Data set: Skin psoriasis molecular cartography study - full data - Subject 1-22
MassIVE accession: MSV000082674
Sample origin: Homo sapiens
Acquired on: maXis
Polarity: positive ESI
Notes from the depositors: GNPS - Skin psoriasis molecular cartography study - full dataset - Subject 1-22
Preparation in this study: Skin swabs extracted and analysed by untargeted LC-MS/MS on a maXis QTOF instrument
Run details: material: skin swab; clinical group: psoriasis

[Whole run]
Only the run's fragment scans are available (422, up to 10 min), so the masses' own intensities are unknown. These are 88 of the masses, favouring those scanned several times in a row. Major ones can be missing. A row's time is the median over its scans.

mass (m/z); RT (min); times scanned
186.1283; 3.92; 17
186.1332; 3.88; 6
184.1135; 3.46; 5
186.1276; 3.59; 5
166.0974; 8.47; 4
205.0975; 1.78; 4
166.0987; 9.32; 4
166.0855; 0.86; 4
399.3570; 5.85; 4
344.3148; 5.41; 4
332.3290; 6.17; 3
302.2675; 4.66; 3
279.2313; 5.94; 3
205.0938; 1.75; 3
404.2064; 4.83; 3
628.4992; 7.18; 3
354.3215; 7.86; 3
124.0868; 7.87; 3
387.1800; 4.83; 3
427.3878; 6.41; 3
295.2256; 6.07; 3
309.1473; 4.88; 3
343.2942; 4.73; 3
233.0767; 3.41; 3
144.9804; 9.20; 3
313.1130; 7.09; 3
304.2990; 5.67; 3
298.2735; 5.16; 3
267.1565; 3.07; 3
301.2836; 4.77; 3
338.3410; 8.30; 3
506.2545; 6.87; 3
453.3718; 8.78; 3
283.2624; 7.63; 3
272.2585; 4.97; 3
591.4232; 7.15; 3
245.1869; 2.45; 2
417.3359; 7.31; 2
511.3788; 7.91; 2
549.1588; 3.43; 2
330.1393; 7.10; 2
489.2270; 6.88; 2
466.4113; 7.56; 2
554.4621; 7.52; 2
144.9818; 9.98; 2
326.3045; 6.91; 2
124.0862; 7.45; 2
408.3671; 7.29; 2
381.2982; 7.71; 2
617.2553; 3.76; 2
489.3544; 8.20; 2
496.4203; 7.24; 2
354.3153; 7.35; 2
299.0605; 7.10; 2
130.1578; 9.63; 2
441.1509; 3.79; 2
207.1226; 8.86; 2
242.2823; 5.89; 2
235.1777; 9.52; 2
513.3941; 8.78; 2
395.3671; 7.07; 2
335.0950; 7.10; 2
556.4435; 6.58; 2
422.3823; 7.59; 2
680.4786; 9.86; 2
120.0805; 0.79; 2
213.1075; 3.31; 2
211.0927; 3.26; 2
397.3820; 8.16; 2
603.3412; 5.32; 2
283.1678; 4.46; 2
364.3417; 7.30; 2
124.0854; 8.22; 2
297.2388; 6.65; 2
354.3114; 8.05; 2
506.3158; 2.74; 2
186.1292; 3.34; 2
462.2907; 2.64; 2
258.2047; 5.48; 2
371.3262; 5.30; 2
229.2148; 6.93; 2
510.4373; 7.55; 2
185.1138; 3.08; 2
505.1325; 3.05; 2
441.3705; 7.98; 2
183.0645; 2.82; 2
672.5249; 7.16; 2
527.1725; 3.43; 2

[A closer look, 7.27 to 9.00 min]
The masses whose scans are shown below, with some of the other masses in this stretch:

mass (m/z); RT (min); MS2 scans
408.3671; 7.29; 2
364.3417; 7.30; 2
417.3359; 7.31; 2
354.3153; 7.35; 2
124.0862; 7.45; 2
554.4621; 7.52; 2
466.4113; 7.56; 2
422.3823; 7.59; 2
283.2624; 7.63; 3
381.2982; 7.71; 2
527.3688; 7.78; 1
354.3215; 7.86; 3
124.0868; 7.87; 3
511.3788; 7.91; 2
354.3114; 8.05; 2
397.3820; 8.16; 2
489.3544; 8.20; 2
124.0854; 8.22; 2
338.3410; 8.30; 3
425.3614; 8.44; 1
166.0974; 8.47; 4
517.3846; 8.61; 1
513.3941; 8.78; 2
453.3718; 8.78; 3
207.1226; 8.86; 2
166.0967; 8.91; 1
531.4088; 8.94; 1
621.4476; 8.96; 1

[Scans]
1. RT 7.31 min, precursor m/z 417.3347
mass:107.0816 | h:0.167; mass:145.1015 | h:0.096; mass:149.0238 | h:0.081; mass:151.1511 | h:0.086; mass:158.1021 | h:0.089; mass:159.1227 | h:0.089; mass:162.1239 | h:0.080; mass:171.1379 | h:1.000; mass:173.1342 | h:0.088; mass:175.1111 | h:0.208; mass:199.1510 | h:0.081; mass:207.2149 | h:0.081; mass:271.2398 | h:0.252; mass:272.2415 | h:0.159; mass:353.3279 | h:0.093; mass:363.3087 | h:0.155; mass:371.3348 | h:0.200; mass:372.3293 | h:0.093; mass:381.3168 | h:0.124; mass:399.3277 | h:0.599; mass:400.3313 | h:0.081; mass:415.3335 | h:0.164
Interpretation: Composition C27H45O3+; not identified further. Confidence 0.98. Class: Steroids and steroid derivatives.
Possible structures for C27H44O3 [M+H]+ (probability): 0.27 Secalciferol, C=C1CCC(O)CC1=CC=C1CCCC2(C)C1CCC2C(C)CCC(O)C(C)(C)O; 0.20 Tacalcitol, C=C1C(=CC=C2CCCC3(C)C2CCC3C(C)CCC(O)C(C)C)CC(O)CC1O; 0.14 1alpha,25-Dihydroxy-previtamin D3, CC1=C(C=CC2=CCCC3(C)C2CCC3C(C)CCCC(C)(C)O)CC(O)CC1O; 0.06 3beta,26-dihydroxycholest-5-en-7-one, CC(CO)CCCC(C)C1CCC2C3C(=O)C=C4CC(O)CCC4(C)C3CCC12C; 0.33 not listed
Annotated peaks: 399.3277 C27H43O2+ (H2O lost); 381.3168 C27H41O+ (2 H2O lost); 271.2398 C20H31+ (C7H14O3 lost); 175.1111 C12H15O+; 171.1379 C10H19O2+; 149.0238 C8H5O3+; 145.1015 C11H13+

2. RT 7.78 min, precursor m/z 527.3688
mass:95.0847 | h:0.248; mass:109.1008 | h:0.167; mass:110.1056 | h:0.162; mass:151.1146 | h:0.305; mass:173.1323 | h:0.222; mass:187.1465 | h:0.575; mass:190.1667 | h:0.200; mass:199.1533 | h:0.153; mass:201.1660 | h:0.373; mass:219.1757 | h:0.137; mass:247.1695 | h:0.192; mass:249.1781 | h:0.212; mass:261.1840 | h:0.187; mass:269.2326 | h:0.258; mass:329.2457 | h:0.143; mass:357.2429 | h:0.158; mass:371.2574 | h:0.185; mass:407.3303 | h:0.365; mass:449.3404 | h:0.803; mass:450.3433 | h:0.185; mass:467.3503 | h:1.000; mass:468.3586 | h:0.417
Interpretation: Composition C33H51O5+; not identified further. Confidence 0.99.
Possible structures for C33H50O5 [M+H]+ (probability): 0.06 COC(=O)C12CCC3(C)C(=CCC4C5(C)CCC(=O)C(C)(C)C5CCC43C)C1CC(C)(C)C(OC(C)=O)C2; 0.05 COC(=O)C12CCC(C)=C(C=CC34OC3(C)CCC3C(C)(C)C(OC(C)=O)CCC34C)C1CC(C)(C)CC2; 0.89 not listed
Annotated peaks: 468.3586 C31H48O3+•; 467.3503 C31H47O3+ (C2H4O2 lost); 449.3404 C31H45O2+ (C2H6O3 lost); 407.3303 C29H43O+ (C4H8O4 lost); 371.2574 C24H35O3+ (C9H16O2 lost); 357.2429 C23H33O3+ (C10H18O2 lost); 329.2457 C22H33O2+ (C11H18O3 lost); 261.1840 C17H25O2+; 247.1695 C16H23O2+; 219.1757 C15H23O+; 187.1465 C14H19+; 173.1323 C13H17+; 109.1008 C8H13+; 95.0847 C7H11+

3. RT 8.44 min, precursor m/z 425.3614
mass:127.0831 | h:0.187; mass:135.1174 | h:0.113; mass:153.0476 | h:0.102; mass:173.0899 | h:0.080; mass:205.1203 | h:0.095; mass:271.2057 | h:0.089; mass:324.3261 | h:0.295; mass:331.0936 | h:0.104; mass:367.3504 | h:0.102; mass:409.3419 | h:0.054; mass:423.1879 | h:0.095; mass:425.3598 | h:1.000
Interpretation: Best ion formula, uncertain: C24H50NaO4+. This ion alone may not settle the call.

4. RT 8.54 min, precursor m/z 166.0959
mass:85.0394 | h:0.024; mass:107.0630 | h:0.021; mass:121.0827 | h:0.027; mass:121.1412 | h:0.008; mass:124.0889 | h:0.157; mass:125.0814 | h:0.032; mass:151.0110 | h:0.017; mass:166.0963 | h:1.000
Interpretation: Best ion formula, uncertain: C6H13N3NaO+. A better scan would help confirm this.

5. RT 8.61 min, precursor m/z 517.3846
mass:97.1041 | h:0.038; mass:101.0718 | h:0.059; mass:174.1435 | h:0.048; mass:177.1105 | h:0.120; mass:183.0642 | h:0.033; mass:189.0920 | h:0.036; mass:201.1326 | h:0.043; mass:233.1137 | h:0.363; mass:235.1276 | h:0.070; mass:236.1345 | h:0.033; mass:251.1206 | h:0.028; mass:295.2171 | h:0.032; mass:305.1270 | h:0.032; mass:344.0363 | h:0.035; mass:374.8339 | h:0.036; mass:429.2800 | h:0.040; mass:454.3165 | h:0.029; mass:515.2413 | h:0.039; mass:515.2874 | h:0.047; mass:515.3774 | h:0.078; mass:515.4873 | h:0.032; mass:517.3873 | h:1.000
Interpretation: Best ion formula, uncertain: C32H53O5+. A better scan would help confirm this.

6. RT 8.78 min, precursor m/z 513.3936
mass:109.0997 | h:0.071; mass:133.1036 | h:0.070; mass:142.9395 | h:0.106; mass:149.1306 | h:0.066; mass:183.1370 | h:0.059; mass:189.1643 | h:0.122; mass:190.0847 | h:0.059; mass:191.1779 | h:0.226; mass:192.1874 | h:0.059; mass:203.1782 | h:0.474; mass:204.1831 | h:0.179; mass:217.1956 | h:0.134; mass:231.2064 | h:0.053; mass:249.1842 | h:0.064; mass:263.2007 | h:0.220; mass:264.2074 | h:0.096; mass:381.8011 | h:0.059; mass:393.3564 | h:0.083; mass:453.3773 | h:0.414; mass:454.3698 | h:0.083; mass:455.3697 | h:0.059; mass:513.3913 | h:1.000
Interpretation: Composition C33H53O4+; not identified further. Confidence 0.99. Class: Prenol lipids.
Annotated peaks: 513.3913 C33H53O4+ precursor; 264.2074 C17H28O2+•; 263.2007 C17H27O2+; 249.1842 C16H25O2+; 217.1956 C16H25+; 203.1782 C15H23+; 191.1779 C14H23+; 189.1643 C14H21+; 183.1370 C11H19O2+

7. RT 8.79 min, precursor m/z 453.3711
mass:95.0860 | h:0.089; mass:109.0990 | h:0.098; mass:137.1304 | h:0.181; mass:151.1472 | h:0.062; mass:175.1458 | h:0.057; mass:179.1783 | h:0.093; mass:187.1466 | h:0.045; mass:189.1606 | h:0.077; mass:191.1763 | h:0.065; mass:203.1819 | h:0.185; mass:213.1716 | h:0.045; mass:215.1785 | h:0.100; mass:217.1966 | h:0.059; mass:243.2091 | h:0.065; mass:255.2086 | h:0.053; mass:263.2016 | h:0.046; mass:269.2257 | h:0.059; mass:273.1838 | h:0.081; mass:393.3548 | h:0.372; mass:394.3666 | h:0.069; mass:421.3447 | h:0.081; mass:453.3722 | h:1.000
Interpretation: Composition C31H49O2+; not identified further.

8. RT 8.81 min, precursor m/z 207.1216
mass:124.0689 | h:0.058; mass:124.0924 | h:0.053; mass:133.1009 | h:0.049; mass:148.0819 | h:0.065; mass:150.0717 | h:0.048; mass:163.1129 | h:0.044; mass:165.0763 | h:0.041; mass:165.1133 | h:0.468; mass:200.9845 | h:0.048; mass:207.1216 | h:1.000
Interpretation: Best ion formula, uncertain: C8H16N4NaO+. This ion alone may not settle the call. Confidence 0.75.
Annotated peaks: 207.1216 C8H16N4NaO+ precursor; 165.1133 C8H13N4+

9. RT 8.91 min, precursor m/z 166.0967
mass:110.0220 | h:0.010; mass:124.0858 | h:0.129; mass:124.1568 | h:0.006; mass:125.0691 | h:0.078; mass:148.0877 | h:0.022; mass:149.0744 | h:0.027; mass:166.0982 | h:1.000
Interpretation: Best ion formula, uncertain: C8H12N3O+. Confidence 0.80.
Annotated peaks: 166.0982 C8H12N3O+ precursor; 148.0877 C8H10N3+ (H2O lost); 124.0858 C6H10N3+ (C2H2O lost)

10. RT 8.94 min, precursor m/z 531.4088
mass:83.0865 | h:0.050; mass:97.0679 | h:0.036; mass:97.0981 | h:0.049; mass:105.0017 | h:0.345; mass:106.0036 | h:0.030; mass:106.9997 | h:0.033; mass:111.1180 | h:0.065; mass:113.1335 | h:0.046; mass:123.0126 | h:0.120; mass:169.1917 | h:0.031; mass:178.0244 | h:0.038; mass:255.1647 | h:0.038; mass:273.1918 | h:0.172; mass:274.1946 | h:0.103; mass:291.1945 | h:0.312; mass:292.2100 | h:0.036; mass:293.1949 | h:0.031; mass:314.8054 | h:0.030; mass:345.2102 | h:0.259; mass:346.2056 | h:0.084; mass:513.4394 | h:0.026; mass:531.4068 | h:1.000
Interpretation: Composition C30H59O5S+; not identified further. A better scan would help confirm this.

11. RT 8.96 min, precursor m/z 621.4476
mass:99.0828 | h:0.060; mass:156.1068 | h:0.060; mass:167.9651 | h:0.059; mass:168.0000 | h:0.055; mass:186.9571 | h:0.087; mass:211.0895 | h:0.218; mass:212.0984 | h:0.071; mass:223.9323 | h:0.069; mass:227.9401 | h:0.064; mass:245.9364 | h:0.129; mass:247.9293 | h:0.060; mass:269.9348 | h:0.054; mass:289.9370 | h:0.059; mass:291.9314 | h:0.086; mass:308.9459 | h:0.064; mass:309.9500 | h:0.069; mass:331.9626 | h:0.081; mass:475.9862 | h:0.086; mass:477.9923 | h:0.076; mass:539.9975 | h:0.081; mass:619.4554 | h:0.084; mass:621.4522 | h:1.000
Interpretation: Best ion formula, uncertain: C38H62NaO5+. This ion alone may not settle the call.

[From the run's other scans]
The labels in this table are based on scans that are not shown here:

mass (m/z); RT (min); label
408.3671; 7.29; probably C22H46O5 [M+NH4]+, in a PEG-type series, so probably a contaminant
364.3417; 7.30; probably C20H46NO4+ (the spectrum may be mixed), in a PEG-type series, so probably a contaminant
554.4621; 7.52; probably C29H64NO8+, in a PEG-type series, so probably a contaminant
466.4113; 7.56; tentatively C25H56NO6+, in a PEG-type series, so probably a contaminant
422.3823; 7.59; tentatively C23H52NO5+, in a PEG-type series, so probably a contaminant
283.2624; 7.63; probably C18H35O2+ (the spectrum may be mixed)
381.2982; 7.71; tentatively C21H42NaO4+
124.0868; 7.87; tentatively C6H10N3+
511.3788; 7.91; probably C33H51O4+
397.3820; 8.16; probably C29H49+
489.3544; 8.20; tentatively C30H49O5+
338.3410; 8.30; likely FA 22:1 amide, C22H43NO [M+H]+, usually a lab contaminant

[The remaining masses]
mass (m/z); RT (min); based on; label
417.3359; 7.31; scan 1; C27H45O3+
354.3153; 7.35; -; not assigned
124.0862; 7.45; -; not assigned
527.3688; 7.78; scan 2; C33H51O5+
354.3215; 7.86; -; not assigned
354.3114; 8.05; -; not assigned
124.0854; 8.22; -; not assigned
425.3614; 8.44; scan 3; tentatively C24H50NaO4+
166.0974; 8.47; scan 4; tentatively C6H13N3NaO+
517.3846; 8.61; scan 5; tentatively C32H53O5+
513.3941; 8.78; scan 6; C33H53O4+
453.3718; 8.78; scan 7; probably C31H49O2+
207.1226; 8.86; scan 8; tentatively C8H16N4NaO+
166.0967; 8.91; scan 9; tentatively C8H12N3O+
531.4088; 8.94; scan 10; probably C30H59O5S+
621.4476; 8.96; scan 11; tentatively C38H62NaO5+